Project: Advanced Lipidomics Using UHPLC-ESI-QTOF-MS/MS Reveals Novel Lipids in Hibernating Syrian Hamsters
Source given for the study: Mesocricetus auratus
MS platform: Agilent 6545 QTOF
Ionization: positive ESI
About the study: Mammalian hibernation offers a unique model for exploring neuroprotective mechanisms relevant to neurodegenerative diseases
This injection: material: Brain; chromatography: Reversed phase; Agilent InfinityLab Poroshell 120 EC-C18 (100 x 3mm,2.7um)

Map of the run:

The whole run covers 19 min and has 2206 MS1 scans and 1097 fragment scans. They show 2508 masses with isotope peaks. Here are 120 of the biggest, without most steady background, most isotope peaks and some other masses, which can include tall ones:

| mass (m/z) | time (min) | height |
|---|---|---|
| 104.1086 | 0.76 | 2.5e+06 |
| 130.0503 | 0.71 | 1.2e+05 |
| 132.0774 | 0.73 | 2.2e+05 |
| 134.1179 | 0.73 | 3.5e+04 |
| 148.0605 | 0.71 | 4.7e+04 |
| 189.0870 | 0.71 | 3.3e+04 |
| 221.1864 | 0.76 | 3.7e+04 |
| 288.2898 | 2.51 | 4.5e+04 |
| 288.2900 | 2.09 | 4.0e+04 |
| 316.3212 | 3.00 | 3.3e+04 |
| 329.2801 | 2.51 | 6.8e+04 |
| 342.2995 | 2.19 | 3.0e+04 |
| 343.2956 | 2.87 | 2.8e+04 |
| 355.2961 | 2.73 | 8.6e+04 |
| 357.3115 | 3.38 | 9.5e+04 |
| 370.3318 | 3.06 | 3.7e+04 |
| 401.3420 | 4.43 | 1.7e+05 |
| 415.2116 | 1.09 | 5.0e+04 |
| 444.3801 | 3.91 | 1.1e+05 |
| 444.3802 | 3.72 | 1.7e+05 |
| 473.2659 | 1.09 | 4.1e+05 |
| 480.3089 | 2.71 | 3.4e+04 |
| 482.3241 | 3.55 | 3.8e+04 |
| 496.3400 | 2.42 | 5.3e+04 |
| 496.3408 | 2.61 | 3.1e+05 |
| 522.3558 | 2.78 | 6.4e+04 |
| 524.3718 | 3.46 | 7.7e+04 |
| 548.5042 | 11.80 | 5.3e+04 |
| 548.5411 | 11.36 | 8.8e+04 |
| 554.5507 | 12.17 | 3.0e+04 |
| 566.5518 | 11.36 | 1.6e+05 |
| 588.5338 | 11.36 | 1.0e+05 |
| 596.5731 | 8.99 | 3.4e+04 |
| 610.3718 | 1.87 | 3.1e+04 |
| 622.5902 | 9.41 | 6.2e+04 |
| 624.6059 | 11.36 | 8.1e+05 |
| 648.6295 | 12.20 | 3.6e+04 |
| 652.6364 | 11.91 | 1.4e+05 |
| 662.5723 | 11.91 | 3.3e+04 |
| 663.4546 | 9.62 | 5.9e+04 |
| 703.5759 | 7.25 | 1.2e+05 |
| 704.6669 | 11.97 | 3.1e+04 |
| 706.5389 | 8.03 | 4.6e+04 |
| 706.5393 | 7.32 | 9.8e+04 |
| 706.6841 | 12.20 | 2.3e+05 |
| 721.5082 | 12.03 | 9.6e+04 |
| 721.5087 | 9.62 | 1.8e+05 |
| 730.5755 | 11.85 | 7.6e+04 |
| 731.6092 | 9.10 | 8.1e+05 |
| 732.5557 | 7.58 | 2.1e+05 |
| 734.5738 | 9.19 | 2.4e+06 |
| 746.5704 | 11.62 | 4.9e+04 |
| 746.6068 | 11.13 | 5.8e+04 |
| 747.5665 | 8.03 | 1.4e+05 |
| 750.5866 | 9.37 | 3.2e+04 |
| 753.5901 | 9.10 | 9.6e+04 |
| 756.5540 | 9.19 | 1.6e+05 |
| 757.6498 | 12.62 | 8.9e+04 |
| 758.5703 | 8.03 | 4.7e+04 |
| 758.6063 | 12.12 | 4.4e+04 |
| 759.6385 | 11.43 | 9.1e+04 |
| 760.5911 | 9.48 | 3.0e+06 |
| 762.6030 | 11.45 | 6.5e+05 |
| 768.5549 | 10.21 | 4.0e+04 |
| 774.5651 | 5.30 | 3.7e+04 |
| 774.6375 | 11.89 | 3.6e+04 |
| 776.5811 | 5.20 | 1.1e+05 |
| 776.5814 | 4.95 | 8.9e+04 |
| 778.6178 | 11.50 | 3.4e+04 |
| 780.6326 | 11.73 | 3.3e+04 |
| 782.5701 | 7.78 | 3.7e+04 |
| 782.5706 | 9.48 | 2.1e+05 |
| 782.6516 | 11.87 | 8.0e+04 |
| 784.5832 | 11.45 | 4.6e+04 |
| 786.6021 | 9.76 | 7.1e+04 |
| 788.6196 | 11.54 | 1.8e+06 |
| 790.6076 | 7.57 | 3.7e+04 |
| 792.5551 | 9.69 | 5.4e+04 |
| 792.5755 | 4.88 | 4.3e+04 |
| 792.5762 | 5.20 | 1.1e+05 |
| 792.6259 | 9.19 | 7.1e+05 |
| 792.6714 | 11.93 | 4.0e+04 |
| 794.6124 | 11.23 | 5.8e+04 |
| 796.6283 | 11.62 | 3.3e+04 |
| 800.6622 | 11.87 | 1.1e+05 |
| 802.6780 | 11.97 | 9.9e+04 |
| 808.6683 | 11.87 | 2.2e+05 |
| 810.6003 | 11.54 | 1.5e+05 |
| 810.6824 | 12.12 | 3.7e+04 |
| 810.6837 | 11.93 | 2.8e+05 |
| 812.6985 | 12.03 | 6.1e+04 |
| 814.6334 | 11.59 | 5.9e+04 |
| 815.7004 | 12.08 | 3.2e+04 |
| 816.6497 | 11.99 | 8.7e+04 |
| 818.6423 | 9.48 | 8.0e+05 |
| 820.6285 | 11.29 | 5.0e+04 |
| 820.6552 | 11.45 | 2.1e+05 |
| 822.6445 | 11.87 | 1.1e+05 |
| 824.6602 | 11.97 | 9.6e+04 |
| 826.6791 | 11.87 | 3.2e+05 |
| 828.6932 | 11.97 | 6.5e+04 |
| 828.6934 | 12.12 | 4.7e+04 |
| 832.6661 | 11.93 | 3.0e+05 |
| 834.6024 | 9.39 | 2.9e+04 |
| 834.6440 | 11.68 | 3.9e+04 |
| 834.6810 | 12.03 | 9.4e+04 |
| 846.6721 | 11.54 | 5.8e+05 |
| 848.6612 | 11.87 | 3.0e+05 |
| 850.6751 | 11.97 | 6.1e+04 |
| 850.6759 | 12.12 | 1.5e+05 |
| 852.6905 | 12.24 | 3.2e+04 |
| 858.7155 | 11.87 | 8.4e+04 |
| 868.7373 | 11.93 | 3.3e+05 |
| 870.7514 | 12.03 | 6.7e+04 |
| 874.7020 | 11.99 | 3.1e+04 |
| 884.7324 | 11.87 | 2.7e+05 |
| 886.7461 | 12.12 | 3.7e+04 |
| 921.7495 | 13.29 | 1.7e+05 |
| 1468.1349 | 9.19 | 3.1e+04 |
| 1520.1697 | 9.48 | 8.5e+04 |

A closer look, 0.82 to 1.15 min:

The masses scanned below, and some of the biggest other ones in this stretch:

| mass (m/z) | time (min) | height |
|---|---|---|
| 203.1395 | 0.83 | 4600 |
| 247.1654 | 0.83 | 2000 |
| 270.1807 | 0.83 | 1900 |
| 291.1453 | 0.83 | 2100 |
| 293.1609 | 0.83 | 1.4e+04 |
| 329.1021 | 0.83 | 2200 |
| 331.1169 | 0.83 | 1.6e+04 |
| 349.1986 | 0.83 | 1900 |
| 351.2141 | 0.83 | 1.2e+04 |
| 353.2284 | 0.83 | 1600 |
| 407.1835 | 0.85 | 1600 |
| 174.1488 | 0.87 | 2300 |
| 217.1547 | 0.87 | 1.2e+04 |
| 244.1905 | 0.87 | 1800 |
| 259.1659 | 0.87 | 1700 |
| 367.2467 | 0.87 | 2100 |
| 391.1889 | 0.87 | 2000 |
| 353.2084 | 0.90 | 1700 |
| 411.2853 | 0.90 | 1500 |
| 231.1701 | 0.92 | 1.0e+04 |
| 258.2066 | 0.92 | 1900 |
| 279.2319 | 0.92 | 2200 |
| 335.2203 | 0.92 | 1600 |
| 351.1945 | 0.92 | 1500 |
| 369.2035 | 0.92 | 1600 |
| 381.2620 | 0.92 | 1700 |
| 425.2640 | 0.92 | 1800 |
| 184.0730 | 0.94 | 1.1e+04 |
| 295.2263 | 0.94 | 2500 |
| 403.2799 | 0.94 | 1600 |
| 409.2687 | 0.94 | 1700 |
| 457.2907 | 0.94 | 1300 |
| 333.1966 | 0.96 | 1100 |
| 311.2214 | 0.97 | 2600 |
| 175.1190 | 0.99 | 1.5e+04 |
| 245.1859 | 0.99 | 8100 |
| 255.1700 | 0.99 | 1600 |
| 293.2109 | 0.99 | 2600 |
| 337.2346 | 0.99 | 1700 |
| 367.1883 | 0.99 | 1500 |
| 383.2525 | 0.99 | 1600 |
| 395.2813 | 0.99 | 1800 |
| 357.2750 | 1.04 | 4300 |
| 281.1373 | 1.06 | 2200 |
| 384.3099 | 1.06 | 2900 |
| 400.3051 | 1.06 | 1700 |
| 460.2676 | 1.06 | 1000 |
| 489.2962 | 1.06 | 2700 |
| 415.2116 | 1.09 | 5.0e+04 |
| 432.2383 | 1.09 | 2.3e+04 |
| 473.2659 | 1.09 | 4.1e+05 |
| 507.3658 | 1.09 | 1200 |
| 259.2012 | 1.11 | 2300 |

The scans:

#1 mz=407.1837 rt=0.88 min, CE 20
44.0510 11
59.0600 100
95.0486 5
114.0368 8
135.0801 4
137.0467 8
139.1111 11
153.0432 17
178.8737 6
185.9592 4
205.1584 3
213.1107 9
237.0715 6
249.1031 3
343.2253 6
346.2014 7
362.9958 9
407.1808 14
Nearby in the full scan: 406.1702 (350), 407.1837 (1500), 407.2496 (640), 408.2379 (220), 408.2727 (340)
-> Fragments with one fitting formula: 59.0600 C2H7N2+, 44.0510 C2H6N+.

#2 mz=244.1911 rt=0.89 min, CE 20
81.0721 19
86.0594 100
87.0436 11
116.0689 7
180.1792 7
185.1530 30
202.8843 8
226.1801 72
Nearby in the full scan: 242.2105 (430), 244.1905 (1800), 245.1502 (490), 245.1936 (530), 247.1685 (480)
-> Composition C13H26NO3+; not identified further.
Assigned peaks:
  m/z 86.0594 C4H8NO+
  m/z 87.0436 C4H7O2+
  m/z 116.0689 C5H10NO2+
  m/z 185.1530 C11H21O2+
  m/z 226.1801 C13H24NO2+

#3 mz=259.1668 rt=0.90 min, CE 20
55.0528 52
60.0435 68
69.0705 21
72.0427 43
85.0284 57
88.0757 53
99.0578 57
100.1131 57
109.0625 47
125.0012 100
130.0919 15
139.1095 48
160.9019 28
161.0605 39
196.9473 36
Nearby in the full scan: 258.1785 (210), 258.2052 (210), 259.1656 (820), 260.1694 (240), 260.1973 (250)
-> Fragments with one fitting formula: 100.1131 C6H14N+, 88.0757 C4H10NO+, 69.0705 C5H9+, 60.0435 C2H6NO+, 55.0528 C4H7+.

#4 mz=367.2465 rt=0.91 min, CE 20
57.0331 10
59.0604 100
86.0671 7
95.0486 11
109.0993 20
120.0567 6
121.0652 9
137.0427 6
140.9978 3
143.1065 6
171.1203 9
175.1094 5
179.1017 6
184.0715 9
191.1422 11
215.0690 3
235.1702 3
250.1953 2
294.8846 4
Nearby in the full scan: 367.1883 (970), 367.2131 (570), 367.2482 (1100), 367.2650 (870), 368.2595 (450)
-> Fragments with one fitting formula: 59.0604 C2H7N2+, 57.0331 C3H5O+. The spectrum may be mixed.

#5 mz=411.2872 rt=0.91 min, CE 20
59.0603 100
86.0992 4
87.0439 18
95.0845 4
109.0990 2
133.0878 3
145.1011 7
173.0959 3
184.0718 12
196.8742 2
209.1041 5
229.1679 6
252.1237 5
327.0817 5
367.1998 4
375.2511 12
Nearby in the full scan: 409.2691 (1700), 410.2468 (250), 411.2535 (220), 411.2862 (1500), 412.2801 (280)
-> Fragments with one fitting formula: 87.0439 C4H7O2+, 59.0603 C2H7N2+.

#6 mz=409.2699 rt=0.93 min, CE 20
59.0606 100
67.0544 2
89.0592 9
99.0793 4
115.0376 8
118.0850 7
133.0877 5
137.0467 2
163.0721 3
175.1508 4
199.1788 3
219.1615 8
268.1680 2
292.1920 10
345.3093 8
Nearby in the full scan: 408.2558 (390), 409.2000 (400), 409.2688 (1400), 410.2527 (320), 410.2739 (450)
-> Fragments with one fitting formula: 118.0850 C5H12NO2+, 89.0592 C4H9O2+, 59.0606 C2H7N2+.

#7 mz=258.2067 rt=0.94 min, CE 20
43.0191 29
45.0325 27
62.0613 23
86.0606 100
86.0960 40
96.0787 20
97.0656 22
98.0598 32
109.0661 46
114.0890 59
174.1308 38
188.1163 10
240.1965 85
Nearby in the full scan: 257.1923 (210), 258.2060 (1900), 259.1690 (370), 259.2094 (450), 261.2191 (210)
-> Best ion formula, uncertain: C14H28NO3+.
Assigned peaks:
  m/z 43.0191 C2H3O+
  m/z 45.0325 C2H5O+
  m/z 62.0613 C2H8NO+
  m/z 86.0606 C4H8NO+
  m/z 86.0960 C5H12N+
  m/z 97.0656 C6H9O+
  m/z 98.0598 C5H8NO+
  m/z 109.0661 C7H9O+
  m/z 240.1965 C14H26NO2+

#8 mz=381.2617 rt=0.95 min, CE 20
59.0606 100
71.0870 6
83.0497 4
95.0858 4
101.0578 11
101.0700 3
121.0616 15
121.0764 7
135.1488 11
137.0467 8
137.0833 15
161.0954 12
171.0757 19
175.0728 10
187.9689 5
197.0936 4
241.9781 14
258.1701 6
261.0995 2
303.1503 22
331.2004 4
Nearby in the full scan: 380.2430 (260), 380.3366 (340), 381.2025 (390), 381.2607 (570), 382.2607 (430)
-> Fragments with one fitting formula: 71.0870 C5H11+, 59.0606 C2H7N2+.

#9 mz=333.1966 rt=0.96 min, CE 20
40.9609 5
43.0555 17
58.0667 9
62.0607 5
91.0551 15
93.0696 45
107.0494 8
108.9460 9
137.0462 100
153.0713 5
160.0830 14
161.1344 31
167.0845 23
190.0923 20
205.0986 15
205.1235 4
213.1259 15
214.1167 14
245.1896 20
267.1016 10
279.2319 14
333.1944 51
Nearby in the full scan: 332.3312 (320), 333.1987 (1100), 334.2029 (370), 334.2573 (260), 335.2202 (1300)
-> Fragments with one fitting formula: 58.0667 C3H8N+, 43.0555 C3H7+.

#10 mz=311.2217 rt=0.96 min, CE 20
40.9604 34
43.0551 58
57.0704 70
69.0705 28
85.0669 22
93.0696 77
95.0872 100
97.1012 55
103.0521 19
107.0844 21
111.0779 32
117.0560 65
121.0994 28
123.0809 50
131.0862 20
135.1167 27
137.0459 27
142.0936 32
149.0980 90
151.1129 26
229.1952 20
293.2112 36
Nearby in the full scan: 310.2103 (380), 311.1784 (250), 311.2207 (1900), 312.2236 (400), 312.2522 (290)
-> Composition C18H31O4+; not identified further.
Assigned peaks:
  m/z 43.0551 C3H7+
  m/z 57.0704 C4H9+
  m/z 69.0705 C5H9+
  m/z 93.0696 C7H9+
  m/z 95.0872 C7H11+
  m/z 97.1012 C7H13+
  m/z 107.0844 C8H11+
  m/z 117.0560 C5H9O3+
  m/z 121.0994 C9H13+
  m/z 123.0809 C8H11O+
  m/z 131.0862 C10H11+
  m/z 135.1167 C10H15+
  m/z 151.1129 C10H15O+
  m/z 229.1952 C17H25+
  m/z 293.2112 C18H29O3+

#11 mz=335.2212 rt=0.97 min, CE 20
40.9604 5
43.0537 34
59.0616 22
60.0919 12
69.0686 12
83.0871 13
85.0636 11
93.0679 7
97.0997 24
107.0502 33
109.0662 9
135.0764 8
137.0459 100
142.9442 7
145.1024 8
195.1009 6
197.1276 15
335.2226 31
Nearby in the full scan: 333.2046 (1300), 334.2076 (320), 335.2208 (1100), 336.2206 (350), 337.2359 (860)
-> Fragments with one fitting formula: 109.0662 C7H9O+, 97.0997 C7H13+, 83.0871 C6H11+, 69.0686 C5H9+, 59.0616 C2H7N2+, 43.0537 C3H7+.

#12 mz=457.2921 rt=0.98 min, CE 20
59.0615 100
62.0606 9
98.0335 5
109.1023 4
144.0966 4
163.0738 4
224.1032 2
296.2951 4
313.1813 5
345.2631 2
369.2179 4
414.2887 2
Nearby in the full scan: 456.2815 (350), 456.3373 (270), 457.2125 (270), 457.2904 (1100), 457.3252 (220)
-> Fragments with one fitting formula: 62.0606 C2H8NO+, 59.0615 C2H7N2+.

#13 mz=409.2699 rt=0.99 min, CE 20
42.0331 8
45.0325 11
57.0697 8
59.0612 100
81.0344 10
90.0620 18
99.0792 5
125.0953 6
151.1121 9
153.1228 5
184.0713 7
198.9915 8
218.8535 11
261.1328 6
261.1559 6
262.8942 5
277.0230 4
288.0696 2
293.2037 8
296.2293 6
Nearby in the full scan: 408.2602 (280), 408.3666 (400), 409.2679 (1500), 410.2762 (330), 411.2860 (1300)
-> Fragments with one fitting formula: 59.0612 C2H7N2+, 57.0697 C4H9+, 45.0325 C2H5O+, 42.0331 C2H4N+.

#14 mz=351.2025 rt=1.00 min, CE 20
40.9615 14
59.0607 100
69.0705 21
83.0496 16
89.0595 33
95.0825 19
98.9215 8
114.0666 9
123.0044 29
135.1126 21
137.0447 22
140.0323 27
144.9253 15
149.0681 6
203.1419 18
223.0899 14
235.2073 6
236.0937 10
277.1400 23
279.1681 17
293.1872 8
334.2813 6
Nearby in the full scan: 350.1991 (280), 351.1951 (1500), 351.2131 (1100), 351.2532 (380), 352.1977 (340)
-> Fragments with one fitting formula: 89.0595 C4H9O2+, 69.0705 C5H9+, 59.0607 C2H7N2+. Commonly read as 89.0595 (polyethylene glycol unit), though other structures fit.

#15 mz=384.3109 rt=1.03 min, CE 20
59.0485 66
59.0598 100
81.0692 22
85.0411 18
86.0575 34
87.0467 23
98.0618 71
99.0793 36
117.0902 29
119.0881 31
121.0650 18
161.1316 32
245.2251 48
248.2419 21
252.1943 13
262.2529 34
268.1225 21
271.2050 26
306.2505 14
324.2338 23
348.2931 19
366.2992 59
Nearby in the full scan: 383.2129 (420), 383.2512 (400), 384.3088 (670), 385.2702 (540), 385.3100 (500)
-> Best ion formula, uncertain: C22H42NO4+.
Assigned peaks:
  m/z 59.0485 C3H7O+
  m/z 81.0692 C6H9+
  m/z 98.0618 C5H8NO+
  m/z 99.0793 C6H11O+
  m/z 117.0902 C6H13O2+
  m/z 121.0650 C8H9O+
  m/z 161.1316 C12H17+
  m/z 252.1943 C15H26NO2+
  m/z 262.2529 C18H32N+
  m/z 271.2050 C19H27O+
  m/z 348.2931 C22H38NO2+
  m/z 366.2992 C22H40NO3+

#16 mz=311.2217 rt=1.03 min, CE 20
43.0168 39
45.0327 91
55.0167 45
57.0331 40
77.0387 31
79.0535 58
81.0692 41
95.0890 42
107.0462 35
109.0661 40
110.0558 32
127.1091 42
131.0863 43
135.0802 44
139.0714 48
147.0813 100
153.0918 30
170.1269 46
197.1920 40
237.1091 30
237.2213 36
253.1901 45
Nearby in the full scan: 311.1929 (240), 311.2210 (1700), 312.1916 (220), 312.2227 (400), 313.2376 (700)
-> Composition C18H31O4+; not identified further. A better scan would help confirm this.
Assigned peaks:
  m/z 43.0168 C2H3O+
  m/z 45.0327 C2H5O+
  m/z 55.0167 C3H3O+
  m/z 57.0331 C3H5O+
  m/z 77.0387 C6H5+
  m/z 79.0535 C6H7+
  m/z 81.0692 C6H9+
  m/z 109.0661 C7H9O+
  m/z 131.0863 C10H11+
  m/z 135.0802 C9H11O+
  m/z 147.0813 C10H11O+
  m/z 153.0918 C9H13O2+
  m/z 197.1920 C13H25O+
  m/z 237.2213 C16H29O+

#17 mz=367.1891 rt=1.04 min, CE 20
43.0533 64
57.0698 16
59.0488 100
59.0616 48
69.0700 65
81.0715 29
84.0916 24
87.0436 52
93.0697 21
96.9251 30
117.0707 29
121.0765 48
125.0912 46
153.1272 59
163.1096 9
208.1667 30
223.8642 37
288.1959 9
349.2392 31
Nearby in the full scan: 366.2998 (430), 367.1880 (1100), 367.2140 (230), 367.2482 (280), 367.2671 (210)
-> Fragments with one fitting formula: 87.0436 C4H7O2+, 81.0715 C6H9+, 69.0700 C5H9+, 59.0616 C2H7N2+, 59.0488 C3H7O+, 57.0698 C4H9+, 43.0533 C3H7+.

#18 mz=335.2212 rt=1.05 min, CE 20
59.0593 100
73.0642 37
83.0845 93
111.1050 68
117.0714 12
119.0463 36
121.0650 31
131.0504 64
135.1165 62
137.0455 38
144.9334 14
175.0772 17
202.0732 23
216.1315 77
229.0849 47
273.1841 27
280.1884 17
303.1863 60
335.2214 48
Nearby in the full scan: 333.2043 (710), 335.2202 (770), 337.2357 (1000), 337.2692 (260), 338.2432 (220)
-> Fragments with one fitting formula: 83.0845 C6H11+, 59.0593 C2H7N2+.

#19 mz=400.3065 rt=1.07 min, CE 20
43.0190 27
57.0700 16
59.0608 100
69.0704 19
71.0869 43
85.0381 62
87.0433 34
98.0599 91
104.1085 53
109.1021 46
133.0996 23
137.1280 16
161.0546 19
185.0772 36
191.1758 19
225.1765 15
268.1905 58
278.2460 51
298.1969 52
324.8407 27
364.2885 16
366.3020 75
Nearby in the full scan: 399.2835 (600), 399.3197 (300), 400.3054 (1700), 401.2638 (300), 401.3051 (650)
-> Fragments with one fitting formula: 109.1021 C8H13+, 104.1085 C5H14NO+, 87.0433 C4H7O2+, 85.0381 C3H5N2O+, 71.0869 C5H11+, 69.0704 C5H9+, 59.0608 C2H7N2+, 57.0700 C4H9+, 43.0190 C2H3O+. Commonly read as 104.1085 (choline), though other structures fit.

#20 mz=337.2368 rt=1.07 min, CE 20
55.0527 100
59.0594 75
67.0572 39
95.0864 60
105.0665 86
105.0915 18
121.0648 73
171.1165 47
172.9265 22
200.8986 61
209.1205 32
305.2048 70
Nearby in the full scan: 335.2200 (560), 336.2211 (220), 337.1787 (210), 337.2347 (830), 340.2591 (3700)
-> Fragments with one fitting formula: 105.0915 C5H13O2+, 95.0864 C7H11+, 59.0594 C2H7N2+, 55.0527 C4H7+.

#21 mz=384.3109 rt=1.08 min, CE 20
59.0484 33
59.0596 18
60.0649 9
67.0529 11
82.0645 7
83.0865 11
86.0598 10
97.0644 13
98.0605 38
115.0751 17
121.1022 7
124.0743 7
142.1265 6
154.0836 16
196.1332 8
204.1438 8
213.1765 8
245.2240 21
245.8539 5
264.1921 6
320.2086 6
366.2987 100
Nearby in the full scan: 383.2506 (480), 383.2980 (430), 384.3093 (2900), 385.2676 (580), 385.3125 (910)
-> Best ion formula, uncertain: C22H42NO4+.
Assigned peaks:
  m/z 59.0484 C3H7O+
  m/z 67.0529 C5H7+
  m/z 82.0645 C5H8N+
  m/z 83.0865 C6H11+
  m/z 86.0598 C4H8NO+
  m/z 97.0644 C6H9O+
  m/z 98.0605 C5H8NO+
  m/z 115.0751 C6H11O2+
  m/z 121.1022 C9H13+
  m/z 124.0743 C7H10NO+
  m/z 196.1332 C11H18NO2+
  m/z 366.2987 C22H40NO3+

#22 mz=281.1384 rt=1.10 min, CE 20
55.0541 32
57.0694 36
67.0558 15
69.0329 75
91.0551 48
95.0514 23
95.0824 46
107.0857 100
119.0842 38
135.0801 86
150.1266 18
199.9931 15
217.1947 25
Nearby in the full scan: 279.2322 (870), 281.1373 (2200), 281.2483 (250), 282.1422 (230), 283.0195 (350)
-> Composition C15H21O5+; not identified further.
Assigned peaks:
  m/z 55.0541 C4H7+
  m/z 57.0694 C4H9+
  m/z 67.0558 C5H7+
  m/z 69.0329 C4H5O+
  m/z 91.0551 C7H7+
  m/z 107.0857 C8H11+
  m/z 119.0842 C9H11+
  m/z 135.0801 C9H11O+

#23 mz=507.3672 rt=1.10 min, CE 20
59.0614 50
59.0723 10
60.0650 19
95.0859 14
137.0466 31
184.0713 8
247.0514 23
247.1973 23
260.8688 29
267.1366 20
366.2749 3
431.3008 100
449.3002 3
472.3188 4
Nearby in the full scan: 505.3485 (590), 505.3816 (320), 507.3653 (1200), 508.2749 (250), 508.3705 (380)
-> Fragments with one fitting formula: 95.0859 C7H11+, 59.0614 C2H7N2+.

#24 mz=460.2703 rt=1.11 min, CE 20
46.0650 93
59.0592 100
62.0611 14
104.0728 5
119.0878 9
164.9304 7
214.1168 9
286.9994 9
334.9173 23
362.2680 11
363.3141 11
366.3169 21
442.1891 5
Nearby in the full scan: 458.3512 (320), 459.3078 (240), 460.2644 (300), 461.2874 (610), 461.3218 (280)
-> Fragments with one fitting formula: 62.0611 C2H8NO+, 59.0592 C2H7N2+, 46.0650 C2H8N+.

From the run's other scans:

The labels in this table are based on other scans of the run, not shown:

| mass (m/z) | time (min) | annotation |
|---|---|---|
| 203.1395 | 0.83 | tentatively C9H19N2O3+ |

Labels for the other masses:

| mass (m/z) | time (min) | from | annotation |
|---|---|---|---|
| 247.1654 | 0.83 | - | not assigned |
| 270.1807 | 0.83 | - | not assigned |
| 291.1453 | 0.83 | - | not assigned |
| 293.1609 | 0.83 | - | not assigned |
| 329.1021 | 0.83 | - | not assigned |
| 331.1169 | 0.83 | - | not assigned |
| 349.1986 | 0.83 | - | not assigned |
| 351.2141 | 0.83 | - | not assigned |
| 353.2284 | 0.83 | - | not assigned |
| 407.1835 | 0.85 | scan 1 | not assigned |
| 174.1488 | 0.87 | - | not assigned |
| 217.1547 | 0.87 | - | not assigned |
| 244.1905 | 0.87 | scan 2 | C13H26NO3+ |
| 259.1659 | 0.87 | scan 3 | not assigned |
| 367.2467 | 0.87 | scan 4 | not assigned |
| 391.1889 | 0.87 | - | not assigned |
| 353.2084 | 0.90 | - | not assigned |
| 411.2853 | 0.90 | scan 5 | not assigned |
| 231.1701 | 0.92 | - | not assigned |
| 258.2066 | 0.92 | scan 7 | tentatively C14H28NO3+ |
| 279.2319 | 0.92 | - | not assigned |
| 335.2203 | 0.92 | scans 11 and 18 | not assigned |
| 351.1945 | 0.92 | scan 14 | not assigned |
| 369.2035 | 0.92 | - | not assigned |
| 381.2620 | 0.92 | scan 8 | not assigned |
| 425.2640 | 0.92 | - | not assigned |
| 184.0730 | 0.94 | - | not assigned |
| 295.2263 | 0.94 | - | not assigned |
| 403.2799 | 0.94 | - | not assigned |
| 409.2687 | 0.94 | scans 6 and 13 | not assigned |
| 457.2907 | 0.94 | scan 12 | not assigned |
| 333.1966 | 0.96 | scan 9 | not assigned |
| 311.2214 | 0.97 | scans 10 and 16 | C18H31O4+ |
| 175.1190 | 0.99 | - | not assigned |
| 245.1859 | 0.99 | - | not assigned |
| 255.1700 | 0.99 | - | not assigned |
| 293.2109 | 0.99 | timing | probably an in-source fragment of the molecule that gives 311.2214 (C18H31O4+) |
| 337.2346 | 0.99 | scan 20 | not assigned |
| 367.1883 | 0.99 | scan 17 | not assigned |
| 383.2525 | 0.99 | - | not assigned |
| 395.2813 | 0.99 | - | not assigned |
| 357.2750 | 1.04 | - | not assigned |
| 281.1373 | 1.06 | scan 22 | C15H21O5+ |
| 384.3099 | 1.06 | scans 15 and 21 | tentatively C22H42NO4+ |
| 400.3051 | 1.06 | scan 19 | not assigned |
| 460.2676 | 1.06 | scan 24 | not assigned |
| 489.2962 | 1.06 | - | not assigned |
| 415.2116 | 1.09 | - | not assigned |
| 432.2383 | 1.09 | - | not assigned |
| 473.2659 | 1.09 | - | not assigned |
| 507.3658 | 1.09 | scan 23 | not assigned |
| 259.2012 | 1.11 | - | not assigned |